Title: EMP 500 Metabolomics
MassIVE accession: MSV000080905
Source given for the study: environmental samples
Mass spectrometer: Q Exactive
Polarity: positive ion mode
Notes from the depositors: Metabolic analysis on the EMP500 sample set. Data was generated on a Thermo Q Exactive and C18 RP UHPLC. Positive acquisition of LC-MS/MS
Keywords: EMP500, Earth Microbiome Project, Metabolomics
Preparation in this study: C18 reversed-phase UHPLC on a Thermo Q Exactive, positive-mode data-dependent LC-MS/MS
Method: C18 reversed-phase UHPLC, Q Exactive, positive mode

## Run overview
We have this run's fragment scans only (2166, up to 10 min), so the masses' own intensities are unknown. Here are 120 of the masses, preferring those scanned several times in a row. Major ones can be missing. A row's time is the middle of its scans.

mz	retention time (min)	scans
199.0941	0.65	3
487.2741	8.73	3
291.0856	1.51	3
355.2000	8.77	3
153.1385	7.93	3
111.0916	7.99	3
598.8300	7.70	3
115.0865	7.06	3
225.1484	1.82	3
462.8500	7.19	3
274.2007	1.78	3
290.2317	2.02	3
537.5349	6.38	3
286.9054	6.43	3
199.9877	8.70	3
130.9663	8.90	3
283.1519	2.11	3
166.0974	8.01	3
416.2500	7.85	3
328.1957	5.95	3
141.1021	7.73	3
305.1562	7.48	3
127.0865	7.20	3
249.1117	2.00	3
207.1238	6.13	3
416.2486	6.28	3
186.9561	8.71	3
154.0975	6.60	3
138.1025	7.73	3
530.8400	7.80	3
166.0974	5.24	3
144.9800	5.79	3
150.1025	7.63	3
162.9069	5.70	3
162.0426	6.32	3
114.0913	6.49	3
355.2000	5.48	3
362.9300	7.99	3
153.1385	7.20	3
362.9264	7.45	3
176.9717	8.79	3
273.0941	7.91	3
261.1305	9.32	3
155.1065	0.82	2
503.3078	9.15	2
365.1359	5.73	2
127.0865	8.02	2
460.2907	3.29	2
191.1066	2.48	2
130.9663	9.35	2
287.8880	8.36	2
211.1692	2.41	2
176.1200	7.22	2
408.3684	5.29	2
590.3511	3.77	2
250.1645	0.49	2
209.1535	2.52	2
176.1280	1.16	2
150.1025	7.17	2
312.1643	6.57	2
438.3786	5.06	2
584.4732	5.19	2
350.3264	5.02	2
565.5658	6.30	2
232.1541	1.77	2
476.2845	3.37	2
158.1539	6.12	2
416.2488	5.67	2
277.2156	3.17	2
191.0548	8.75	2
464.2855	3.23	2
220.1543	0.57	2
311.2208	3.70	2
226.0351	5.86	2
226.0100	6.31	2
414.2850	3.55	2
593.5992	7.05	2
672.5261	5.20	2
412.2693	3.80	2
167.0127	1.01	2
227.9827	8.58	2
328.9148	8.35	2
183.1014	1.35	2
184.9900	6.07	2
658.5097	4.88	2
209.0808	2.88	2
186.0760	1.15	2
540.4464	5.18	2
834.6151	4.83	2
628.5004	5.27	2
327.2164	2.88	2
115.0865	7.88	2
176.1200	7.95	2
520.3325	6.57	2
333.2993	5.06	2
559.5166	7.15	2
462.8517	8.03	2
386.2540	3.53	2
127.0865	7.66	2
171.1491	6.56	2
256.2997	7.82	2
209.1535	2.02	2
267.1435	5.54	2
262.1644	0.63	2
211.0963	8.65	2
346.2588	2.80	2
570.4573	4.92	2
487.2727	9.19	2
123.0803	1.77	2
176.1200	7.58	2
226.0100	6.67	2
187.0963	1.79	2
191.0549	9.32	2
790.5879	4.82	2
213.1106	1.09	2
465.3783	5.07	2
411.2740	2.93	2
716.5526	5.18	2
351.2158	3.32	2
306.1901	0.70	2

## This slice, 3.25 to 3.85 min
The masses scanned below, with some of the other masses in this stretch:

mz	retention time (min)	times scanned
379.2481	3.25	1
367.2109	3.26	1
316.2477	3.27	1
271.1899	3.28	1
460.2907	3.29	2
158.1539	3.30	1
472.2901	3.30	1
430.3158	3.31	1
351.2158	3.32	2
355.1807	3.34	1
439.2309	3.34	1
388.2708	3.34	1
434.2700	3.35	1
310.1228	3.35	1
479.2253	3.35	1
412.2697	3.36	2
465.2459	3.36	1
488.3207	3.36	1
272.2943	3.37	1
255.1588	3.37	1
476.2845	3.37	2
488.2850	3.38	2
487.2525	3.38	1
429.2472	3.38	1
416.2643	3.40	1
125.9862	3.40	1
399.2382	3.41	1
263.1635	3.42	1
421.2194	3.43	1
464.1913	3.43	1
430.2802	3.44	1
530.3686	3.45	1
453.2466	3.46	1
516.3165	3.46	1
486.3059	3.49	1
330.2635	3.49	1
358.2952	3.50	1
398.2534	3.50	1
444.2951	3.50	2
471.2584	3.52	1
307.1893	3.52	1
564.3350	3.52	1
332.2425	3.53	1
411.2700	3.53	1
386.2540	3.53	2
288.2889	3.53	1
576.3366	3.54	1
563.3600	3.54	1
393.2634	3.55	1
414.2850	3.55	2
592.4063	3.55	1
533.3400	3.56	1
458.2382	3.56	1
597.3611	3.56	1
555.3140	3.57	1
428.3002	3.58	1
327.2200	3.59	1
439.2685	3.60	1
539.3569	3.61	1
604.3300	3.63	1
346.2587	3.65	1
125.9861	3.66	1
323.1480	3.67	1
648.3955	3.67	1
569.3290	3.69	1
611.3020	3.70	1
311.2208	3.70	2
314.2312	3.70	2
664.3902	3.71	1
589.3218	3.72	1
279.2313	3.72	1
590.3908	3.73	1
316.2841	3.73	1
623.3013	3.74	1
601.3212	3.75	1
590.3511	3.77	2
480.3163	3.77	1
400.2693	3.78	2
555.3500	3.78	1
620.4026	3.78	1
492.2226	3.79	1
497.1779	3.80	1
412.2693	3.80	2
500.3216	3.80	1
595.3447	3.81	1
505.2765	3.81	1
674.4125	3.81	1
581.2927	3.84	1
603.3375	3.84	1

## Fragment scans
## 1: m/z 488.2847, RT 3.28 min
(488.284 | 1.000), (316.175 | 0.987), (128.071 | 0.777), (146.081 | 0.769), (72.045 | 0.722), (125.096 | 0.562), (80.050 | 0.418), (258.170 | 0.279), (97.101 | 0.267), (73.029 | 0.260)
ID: Ion formula probably C24H42NO9+. Another ion of the same compound would help confirm this.
Annotated peaks: 488.284 C24H42NO9+ precursor; 316.175 C15H26NO6+ (loss of C9H16O3); 258.170 C13H24NO4+; 146.081 C6H12NO3+; 128.071 C6H10NO2+; 125.096 C8H13O+; 97.101 C7H13+; 80.050 C5H6N+; 73.029 C3H5O2+; 72.045 C3H6NO+

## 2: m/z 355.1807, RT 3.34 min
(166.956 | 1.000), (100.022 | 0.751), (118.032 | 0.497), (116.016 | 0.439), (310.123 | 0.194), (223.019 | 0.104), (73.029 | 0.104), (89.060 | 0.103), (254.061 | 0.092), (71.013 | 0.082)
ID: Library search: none. No formula scored well. Mass differences fit C2H7N to 310.123. Low-mass fragments fit 89.060 C4H9O2+, 73.029 C3H5O2+, 71.013 C3H3O2+.

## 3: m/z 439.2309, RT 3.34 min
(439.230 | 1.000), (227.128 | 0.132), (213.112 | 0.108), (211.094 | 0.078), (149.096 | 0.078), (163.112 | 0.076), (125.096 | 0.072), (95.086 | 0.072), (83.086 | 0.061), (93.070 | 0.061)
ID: Ion C21H36NaO8+, likely [M+Na]+ of C21H36O8; structure open. This scan alone may not settle the call.
Annotated peaks: 439.230 C21H36NaO8+ precursor; 227.128 C12H19O4+; 213.112 C11H17O4+; 211.094 C9H16NaO4+; 163.112 C11H15O+; 149.096 C10H13O+; 125.096 C8H13O+; 95.086 C7H11+; 93.070 C7H9+; 83.086 C6H11+

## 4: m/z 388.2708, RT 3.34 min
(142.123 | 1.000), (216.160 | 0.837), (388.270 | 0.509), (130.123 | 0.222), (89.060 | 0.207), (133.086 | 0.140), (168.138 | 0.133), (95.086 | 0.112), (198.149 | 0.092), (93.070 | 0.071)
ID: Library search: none. Tentative formulas, best first: C20H38NO6+, score 0.68. The first would be C20H37NO6 as [M+H]+. Assuming C20H38NO6+: assigned product ions: 216.160 C11H22NO3+, 198.149 C11H20NO2+, 168.138 C10H18NO+, 142.123 C8H16NO+, 133.086 C6H13O3+, 130.123 C7H16NO+, 95.086 C7H11+, 93.070 C7H9+, 89.060 C4H9O2+.

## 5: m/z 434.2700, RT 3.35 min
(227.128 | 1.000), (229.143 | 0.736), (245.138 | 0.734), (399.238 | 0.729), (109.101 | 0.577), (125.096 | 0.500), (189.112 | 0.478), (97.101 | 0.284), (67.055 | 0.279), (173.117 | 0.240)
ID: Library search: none. No formula scored well. Low-mass fragments fit 173.117 C9H17O3+, 125.096 C8H13O+, 109.101 C8H13+, 97.101 C7H13+, 67.055 C5H7+.

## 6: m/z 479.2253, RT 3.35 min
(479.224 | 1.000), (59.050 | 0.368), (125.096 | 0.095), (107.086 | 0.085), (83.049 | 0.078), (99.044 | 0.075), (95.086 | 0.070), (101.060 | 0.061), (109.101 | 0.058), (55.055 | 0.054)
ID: Ion C23H36NaO9+, likely [M+Na]+ of C23H36O9; structure open. This scan alone may not settle the call.
Annotated peaks: 479.224 C23H36NaO9+ precursor; 125.096 C8H13O+; 109.101 C8H13+; 107.086 C8H11+; 101.060 C5H9O2+; 99.044 C5H7O2+; 95.086 C7H11+; 83.049 C5H7O+; 59.050 C3H7O+; 55.055 C4H7+

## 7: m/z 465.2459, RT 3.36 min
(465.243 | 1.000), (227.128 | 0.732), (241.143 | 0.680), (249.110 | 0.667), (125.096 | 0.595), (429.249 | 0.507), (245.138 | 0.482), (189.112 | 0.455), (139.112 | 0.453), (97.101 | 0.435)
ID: Ion C23H38NaO8+, likely [M+Na]+ of C23H38O8; structure open. This scan alone may not settle the call.
Annotated peaks: 465.243 C23H38NaO8+ precursor; 429.249 C22H37O8+ (loss of CHNa); 249.110 C12H18NaO4+; 245.138 C12H21O5+; 241.143 C13H21O4+; 227.128 C12H19O4+; 189.112 C9H17O4+; 139.112 C9H15O+; 125.096 C8H13O+; 97.101 C7H13+

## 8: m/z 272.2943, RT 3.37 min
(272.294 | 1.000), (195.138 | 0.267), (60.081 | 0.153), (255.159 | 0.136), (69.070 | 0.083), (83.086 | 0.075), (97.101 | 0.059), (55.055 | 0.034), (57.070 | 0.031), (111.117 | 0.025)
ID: Ion formula probably C17H38NO+. This spectrum alone may not be enough to confirm it.
Annotated peaks: 272.294 C17H38NO+ precursor; 111.117 C8H15+; 97.101 C7H13+; 83.086 C6H11+; 69.070 C5H9+; 57.070 C4H9+; 55.055 C4H7+

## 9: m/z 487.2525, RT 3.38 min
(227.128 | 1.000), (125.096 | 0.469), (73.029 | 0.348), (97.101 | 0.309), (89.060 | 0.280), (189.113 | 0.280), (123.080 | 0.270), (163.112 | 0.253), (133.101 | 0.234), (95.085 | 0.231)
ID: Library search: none. Tentative formulas, best first: C24H39O10+, score 0.84; C23H36N4NaO6+, score 0.08. Assuming C24H39O10+: peaks explained: 227.128 C12H19O4+, 189.113 C9H17O4+, 163.112 C11H15O+, 133.101 C10H13+, 125.096 C8H13O+, 123.080 C8H11O+, 97.101 C7H13+, 95.085 C7H11+, 89.060 C4H9O2+, 73.029 C3H5O2+.

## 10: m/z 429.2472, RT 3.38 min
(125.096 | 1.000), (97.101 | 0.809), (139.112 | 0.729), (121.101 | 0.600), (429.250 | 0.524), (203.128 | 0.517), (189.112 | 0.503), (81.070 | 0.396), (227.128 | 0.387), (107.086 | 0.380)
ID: Ion formula C22H37O8+; adduct and structure open.
Annotated peaks: 429.250 C22H37O8+ precursor; 227.128 C12H19O4+; 203.128 C10H19O4+; 189.112 C9H17O4+; 139.112 C9H15O+; 125.096 C8H13O+; 121.101 C9H13+; 107.086 C8H11+; 97.101 C7H13+; 81.070 C6H9+

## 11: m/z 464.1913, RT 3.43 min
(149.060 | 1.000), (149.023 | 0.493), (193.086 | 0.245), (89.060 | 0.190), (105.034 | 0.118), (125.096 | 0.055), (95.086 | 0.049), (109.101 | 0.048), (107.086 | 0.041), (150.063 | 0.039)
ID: Ion C23H30NO9+, likely [M+NH4]+ of C23H26O9; structure open. Likely class: Benzene and substituted derivatives.
Ranked candidates for C23H26O9 [M+NH4]+: O=C(OCCOCCOC(=O)c1ccccc1C(=O)OCCOCCO)c1ccccc1 (in silico): 0.23; none of these: 0.77
Annotated peaks: 193.086 C11H13O3+; 149.060 C9H9O2+; 149.023 C8H5O3+; 125.096 C8H13O+; 109.101 C8H13+; 107.086 C8H11+; 105.034 C7H5O+; 95.086 C7H11+; 89.060 C4H9O2+

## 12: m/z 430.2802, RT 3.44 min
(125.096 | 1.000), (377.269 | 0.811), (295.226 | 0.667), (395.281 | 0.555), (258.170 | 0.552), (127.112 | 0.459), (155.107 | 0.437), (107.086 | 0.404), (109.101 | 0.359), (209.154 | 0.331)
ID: Ion formula probably C22H40NO7+.
Annotated peaks: 295.226 C18H31O3+ (loss of C4H9NO4); 258.170 C13H24NO4+ (loss of C9H16O3); 209.154 C13H21O2+; 155.107 C9H15O2+; 127.112 C8H15O+; 125.096 C8H13O+; 109.101 C8H13+; 107.086 C8H11+

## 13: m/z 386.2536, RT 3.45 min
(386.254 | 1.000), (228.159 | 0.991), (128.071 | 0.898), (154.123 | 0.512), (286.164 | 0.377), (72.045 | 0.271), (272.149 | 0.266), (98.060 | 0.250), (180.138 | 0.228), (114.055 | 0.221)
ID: Ion formula probably C20H36NO6+.
Annotated peaks: 386.254 C20H36NO6+ precursor; 286.164 C14H24NO5+ (loss of C6H12O); 272.149 C13H22NO5+ (loss of C7H14O); 228.159 C12H22NO3+ (loss of C8H14O3); 180.138 C11H18NO+; 154.123 C9H16NO+; 128.071 C6H10NO2+; 114.055 C5H8NO2+; 98.060 C5H8NO+; 72.045 C3H6NO+

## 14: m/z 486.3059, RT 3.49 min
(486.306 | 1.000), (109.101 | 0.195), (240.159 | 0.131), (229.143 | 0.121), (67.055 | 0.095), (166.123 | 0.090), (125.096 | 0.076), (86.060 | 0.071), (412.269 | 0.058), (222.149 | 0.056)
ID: Ion formula C25H44NO8+; adduct and structure open.
Annotated peaks: 486.306 C25H44NO8+ precursor; 412.269 C22H38NO6+ (loss of C3H6O2); 240.159 C13H22NO3+; 229.143 C12H21O4+; 222.149 C13H20NO2+; 166.123 C10H16NO+; 125.096 C8H13O+; 109.101 C8H13+; 86.060 C4H8NO+; 67.055 C5H7+

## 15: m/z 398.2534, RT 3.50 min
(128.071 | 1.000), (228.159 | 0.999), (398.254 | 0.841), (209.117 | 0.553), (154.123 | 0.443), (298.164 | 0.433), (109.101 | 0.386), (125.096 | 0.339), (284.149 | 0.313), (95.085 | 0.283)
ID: Ion formula probably C21H36NO6+.
Annotated peaks: 398.254 C21H36NO6+ precursor; 298.164 C15H24NO5+ (loss of C6H12O); 284.149 C14H22NO5+ (loss of C7H14O); 228.159 C12H22NO3+ (loss of C9H14O3); 209.117 C12H17O3+ (loss of C9H19NO3); 154.123 C9H16NO+; 128.071 C6H10NO2+; 125.096 C8H13O+; 109.101 C8H13+; 95.085 C7H11+

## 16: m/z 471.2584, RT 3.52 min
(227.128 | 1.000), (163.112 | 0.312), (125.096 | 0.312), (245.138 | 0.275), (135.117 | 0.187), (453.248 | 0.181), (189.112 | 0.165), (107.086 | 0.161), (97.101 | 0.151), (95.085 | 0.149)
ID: Ion formula probably C24H39O9+.
Annotated peaks: 453.248 C24H37O8+ (loss of H2O); 245.138 C12H21O5+; 227.128 C12H19O4+; 189.112 C9H17O4+; 163.112 C11H15O+; 135.117 C10H15+; 125.096 C8H13O+; 107.086 C8H11+; 97.101 C7H13+; 95.085 C7H11+

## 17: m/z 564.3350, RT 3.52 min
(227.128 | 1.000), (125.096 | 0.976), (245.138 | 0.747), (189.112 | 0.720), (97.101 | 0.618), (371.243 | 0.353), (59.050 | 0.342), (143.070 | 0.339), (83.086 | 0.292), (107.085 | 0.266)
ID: Ion formula probably C27H50NO11+.
Annotated peaks: 371.243 C20H35O6+ (loss of C7H15NO5); 245.138 C12H21O5+; 227.128 C12H19O4+; 189.112 C9H17O4+; 143.070 C7H11O3+; 125.096 C8H13O+; 107.085 C8H11+; 97.101 C7H13+; 83.086 C6H11+; 59.050 C3H7O+

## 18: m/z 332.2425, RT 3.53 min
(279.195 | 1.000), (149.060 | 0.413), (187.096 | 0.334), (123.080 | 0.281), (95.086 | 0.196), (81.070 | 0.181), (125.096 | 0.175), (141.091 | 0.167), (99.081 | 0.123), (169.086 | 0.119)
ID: Ion C17H34NO5+, likely [M+NH4]+ of C17H30O5; structure open. This scan alone may not settle the call.
Annotated peaks: 279.195 C17H27O3+ (loss of 2 H2O + NH3); 187.096 C9H15O4+ (loss of C8H19NO); 169.086 C9H13O3+; 149.060 C9H9O2+; 141.091 C8H13O2+ (loss of C9H21NO3); 125.096 C8H13O+; 123.080 C8H11O+; 99.081 C6H11O+; 95.086 C7H11+; 81.070 C6H9+

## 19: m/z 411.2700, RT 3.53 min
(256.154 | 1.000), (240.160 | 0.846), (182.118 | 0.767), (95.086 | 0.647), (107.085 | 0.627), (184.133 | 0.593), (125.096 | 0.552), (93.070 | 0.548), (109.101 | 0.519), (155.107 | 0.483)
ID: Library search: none. No formula scored well. Low-mass fragments fit 155.107 C9H15O2+, 125.096 C8H13O+, 109.101 C8H13+, 107.085 C8H11+, 95.086 C7H11+, 93.070 C7H9+.

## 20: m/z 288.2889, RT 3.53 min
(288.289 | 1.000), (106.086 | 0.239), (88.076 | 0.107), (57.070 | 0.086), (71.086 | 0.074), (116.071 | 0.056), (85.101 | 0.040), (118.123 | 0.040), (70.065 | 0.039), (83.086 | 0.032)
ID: Ion formula probably C17H38NO2+.
Annotated peaks: 288.289 C17H38NO2+ precursor; 85.101 C6H13+; 83.086 C6H11+; 71.086 C5H11+; 57.070 C4H9+

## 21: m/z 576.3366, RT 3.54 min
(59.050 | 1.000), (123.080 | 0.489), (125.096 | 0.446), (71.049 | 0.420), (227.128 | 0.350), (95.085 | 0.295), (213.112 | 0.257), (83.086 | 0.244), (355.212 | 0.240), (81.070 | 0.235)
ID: Ion formula probably C28H50NO11+.
Annotated peaks: 355.212 C19H31O6+; 227.128 C12H19O4+; 213.112 C11H17O4+; 125.096 C8H13O+; 123.080 C8H11O+; 95.085 C7H11+; 83.086 C6H11+; 81.070 C6H9+; 71.049 C4H7O+; 59.050 C3H7O+

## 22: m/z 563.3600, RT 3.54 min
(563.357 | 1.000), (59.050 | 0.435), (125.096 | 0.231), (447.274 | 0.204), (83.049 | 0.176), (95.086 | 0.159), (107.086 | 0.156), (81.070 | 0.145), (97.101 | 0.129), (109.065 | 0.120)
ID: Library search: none. Tentative formulas, best first: C32H51O8+, score 0.18. Low-mass fragments fit 125.096 C8H13O+, 109.065 C7H9O+, 107.086 C8H11+, 97.101 C7H13+, 95.086 C7H11+, 83.049 C5H7O+, 81.070 C6H9+, 59.050 C3H7O+.

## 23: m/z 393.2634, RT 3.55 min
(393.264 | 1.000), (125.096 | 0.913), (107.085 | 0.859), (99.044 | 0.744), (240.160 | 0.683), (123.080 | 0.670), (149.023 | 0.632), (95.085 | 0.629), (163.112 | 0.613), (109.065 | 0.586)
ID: Ion formula C23H37O5+; adduct and structure open. This scan alone may not settle the call.
Annotated peaks: 393.264 C23H37O5+ precursor; 163.112 C11H15O+; 149.023 C8H5O3+; 125.096 C8H13O+; 123.080 C8H11O+; 109.065 C7H9O+; 107.085 C8H11+; 99.044 C5H7O2+; 95.085 C7H11+

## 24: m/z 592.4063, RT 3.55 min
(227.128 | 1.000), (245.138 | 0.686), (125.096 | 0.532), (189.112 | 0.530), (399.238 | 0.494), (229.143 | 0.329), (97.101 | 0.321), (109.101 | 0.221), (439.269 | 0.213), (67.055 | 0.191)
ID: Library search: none. No formula scored well. Low-mass fragments fit 125.096 C8H13O+, 109.101 C8H13+, 97.101 C7H13+, 67.055 C5H7+.

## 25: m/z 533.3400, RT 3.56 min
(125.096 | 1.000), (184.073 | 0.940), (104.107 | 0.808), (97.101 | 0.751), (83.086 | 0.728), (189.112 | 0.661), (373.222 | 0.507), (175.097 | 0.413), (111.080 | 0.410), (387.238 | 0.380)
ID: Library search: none. No formula scored well. Low-mass fragments fit 125.096 C8H13O+, 111.080 C7H11O+, 104.107 C5H14NO+, 97.101 C7H13+, 83.086 C6H11+.

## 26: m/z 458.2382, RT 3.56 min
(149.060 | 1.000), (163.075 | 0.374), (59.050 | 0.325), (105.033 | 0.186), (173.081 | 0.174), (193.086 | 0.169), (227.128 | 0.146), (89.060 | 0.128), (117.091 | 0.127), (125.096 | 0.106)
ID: Ion C22H36NO9+, likely [M+NH4]+ of C22H32O9; structure open. Likely class: Benzene and substituted derivatives.
Annotated peaks: 227.128 C12H19O4+; 193.086 C11H13O3+; 173.081 C8H13O4+; 163.075 C10H11O2+; 149.060 C9H9O2+; 125.096 C8H13O+; 117.091 C6H13O2+; 105.033 C7H5O+; 89.060 C4H9O2+; 59.050 C3H7O+

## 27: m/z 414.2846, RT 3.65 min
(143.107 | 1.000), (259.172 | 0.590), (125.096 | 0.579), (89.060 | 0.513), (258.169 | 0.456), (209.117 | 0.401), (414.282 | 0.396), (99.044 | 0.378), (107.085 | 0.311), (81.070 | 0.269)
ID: Ion formula C22H40NO6+; adduct and structure open.
Annotated peaks: 414.282 C22H40NO6+ precursor; 258.169 C13H24NO4+ (loss of C9H16O2); 209.117 C12H17O3+; 143.107 C8H15O2+; 125.096 C8H13O+; 107.085 C8H11+; 99.044 C5H7O2+; 81.070 C6H9+

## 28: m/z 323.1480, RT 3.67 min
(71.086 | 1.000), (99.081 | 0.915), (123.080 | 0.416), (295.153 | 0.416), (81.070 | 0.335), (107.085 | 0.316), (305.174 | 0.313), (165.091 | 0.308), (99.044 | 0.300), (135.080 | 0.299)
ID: Ion formula C17H23O6+; adduct and structure open.
Annotated peaks: 295.153 C16H23O5+ (loss of CO); 165.091 C10H13O2+ (loss of C7H10O4); 135.080 C9H11O+ (loss of C8H12O5); 123.080 C8H11O+; 107.085 C8H11+; 99.081 C6H11O+; 99.044 C5H7O2+; 81.070 C6H9+; 71.086 C5H11+

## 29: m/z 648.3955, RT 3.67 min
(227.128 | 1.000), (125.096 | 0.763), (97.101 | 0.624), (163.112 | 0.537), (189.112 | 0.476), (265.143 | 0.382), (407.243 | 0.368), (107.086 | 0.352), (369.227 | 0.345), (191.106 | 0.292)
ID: Ion C32H58NO12+, likely [M+NH4]+ of C32H54O12; structure open.
Annotated peaks: 369.227 C20H33O6+; 265.143 C15H21O4+; 227.128 C12H19O4+; 191.106 C12H15O2+; 189.112 C9H17O4+; 163.112 C11H15O+; 125.096 C8H13O+; 107.086 C8H11+; 97.101 C7H13+

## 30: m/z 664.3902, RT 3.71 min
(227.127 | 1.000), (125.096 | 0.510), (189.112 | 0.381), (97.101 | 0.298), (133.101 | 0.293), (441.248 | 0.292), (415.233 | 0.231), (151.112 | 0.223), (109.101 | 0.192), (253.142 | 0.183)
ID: Ion C32H58NO13+, likely [M+NH4]+ of C32H54O13; structure open.
Annotated peaks: 441.248 C23H37O8+; 415.233 C21H35O8+; 253.142 C14H21O4+; 227.127 C12H19O4+; 189.112 C9H17O4+; 151.112 C10H15O+; 133.101 C10H13+; 125.096 C8H13O+; 109.101 C8H13+; 97.101 C7H13+

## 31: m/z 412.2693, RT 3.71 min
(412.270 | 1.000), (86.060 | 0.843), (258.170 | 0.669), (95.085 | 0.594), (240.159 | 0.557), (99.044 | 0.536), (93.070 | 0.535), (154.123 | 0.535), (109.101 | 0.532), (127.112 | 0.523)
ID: Ion formula C22H38NO6+; adduct and structure open.
Annotated peaks: 412.270 C22H38NO6+ precursor; 258.170 C13H24NO4+ (loss of C9H14O2); 240.159 C13H22NO3+ (loss of C9H16O3); 154.123 C9H16NO+; 127.112 C8H15O+; 109.101 C8H13+; 99.044 C5H7O2+; 95.085 C7H11+; 93.070 C7H9+; 86.060 C4H8NO+

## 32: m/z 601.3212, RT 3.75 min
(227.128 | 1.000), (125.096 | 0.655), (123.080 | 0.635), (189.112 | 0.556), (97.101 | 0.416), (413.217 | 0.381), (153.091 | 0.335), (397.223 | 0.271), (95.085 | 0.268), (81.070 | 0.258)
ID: Ion C30H49O12+, likely [M+H]+ of C30H48O12; structure open.
Annotated peaks: 413.217 C21H33O8+ (loss of C9H16O4); 397.223 C21H33O7+; 227.128 C12H19O4+; 189.112 C9H17O4+; 153.091 C9H13O2+; 125.096 C8H13O+; 123.080 C8H11O+; 97.101 C7H13+; 95.085 C7H11+; 81.070 C6H9+

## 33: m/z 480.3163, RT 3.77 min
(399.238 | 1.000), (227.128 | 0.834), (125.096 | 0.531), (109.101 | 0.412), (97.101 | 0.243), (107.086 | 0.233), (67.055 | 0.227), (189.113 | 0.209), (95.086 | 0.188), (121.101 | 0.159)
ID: Ion C23H46NO9+, likely [M+NH4]+ of C23H42O9; structure open.
Annotated peaks: 399.238 C21H35O7+; 227.128 C12H19O4+; 189.113 C9H17O4+; 125.096 C8H13O+; 121.101 C9H13+; 109.101 C8H13+; 107.086 C8H11+; 97.101 C7H13+; 95.086 C7H11+; 67.055 C5H7+

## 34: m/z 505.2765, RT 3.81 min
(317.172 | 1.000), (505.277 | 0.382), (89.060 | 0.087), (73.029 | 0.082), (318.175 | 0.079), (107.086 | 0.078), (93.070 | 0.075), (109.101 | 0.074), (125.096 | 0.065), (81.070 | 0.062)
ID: Ion C26H42NaO8+, likely [M+Na]+ of C26H42O8; structure open.
Annotated peaks: 505.277 C26H42NaO8+ precursor; 317.172 C17H26NaO4+ (loss of C9H16O4); 125.096 C8H13O+; 109.101 C8H13+; 107.086 C8H11+; 93.070 C7H9+; 89.060 C4H9O2+; 81.070 C6H9+; 73.029 C3H5O2+

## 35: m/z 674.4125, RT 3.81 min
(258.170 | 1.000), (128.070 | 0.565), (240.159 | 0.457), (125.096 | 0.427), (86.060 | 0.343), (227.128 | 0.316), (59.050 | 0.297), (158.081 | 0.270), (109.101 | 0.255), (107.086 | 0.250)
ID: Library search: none. Tentative formulas, best first: C34H60NO12+, score 0.18. Low-mass fragments fit 158.081 C7H12NO3+, 128.070 C6H10NO2+, 125.096 C8H13O+, 109.101 C8H13+, 107.086 C8H11+, 86.060 C4H8NO+, 59.050 C3H7O+.

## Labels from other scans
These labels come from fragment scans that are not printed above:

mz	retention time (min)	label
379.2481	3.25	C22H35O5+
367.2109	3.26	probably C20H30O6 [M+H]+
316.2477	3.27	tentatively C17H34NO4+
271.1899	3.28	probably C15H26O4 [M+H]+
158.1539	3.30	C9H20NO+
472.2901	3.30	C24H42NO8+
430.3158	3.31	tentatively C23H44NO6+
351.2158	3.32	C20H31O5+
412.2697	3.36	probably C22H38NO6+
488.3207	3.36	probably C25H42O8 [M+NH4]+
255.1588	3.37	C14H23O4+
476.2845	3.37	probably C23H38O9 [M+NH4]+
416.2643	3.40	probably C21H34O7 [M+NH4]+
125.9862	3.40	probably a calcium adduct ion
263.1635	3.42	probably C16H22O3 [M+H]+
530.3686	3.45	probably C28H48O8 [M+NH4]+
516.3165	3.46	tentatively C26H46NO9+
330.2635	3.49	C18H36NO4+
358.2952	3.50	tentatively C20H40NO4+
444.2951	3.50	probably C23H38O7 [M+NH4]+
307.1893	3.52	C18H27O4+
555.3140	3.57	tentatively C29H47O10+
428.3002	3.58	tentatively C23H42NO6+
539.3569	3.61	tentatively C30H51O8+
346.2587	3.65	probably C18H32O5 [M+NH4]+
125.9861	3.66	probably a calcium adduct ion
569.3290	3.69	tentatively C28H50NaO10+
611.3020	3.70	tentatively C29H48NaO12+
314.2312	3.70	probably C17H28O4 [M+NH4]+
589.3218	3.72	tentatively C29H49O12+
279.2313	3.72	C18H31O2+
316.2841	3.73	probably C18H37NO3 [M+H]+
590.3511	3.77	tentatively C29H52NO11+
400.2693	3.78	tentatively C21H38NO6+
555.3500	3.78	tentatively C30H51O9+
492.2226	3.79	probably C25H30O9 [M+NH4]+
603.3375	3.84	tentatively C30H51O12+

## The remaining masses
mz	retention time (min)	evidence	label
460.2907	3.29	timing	probably [M+NH4]+ of the molecule that gives 465.2459 (C23H38O8)
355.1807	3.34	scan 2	unknown
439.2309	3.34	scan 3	probably C21H36O8 [M+Na]+
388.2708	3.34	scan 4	unknown
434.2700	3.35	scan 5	unknown
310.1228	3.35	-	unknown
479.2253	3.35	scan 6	probably C23H36O9 [M+Na]+
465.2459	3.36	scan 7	probably C23H38O8 [M+Na]+
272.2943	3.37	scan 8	tentatively C17H38NO+
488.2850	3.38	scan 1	tentatively C24H42NO9+
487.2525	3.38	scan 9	unknown
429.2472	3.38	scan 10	C22H37O8+
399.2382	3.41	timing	probably [M+H-H2O]+ of the molecule that gives 439.2309 (C21H36O8)
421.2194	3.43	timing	probably [M+Na]+ of the molecule that gives 416.2643 (C21H34O7)
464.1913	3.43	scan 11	probably C23H26O9 [M+NH4]+
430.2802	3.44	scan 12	tentatively C22H40NO7+
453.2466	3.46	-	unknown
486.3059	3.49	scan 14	C25H44NO8+
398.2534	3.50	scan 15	tentatively C21H36NO6+
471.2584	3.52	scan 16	tentatively C24H39O9+
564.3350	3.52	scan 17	tentatively C27H50NO11+
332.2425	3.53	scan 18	probably C17H30O5 [M+NH4]+
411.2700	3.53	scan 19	unknown
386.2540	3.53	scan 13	tentatively C20H36NO6+
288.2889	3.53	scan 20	tentatively C17H38NO2+
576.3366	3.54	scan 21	tentatively C28H50NO11+
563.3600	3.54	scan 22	unknown
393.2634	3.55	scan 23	probably C23H37O5+
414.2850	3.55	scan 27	C22H40NO6+
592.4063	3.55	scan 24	unknown
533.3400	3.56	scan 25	unknown
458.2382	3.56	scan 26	probably C22H32O9 [M+NH4]+
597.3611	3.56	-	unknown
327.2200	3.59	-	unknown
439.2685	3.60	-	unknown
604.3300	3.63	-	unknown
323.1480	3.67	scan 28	C17H23O6+
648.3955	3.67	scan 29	probably C32H54O12 [M+NH4]+
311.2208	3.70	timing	probably [M+H-H2O]+ of the molecule that gives 346.2587 (C18H32O5)
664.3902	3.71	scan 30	probably C32H54O13 [M+NH4]+
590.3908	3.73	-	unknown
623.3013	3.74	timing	probably [M+Na]+ of the molecule that gives 601.3212 (C30H48O12)
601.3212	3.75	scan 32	probably C30H48O12 [M+H]+
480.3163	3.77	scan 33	probably C23H42O9 [M+NH4]+
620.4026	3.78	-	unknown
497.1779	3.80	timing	probably [M+Na]+ of the molecule that gives 492.2226 (C25H30O9)
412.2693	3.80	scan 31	C22H38NO6+
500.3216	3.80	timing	probably [M+NH4]+ of the molecule that gives 505.2765 (C26H42O8)
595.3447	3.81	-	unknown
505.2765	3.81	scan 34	probably C26H42O8 [M+Na]+
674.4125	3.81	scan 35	unknown
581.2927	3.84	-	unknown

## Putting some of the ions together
- At 3.34 min, 2 masses probably come from one molecule, C21H36O8: 439.2309 [M+Na]+ and 399.2382 [M+H-H2O]+.
- At 3.36 min, 2 masses probably come from one molecule, C23H38O8: 465.2459 [M+Na]+ and 460.2907 [M+NH4]+.
- At 3.40 min, 2 masses probably come from one molecule, C21H34O7: 416.2643 [M+NH4]+ and 421.2194 [M+Na]+.
- At 3.65 min, 2 masses probably come from one molecule, C18H32O5: 346.2587 [M+NH4]+ and 311.2208 [M+H-H2O]+.
- At 3.75 min, 2 masses probably come from one molecule, C30H48O12: 601.3212 [M+H]+ and 623.3013 [M+Na]+.
- At 3.79 min, 2 masses probably come from one molecule, C25H30O9: 492.2226 [M+NH4]+ and 497.1779 [M+Na]+.
- At 3.81 min, 2 masses probably come from one molecule, C26H42O8: 505.2765 [M+Na]+ and 500.3216 [M+NH4]+.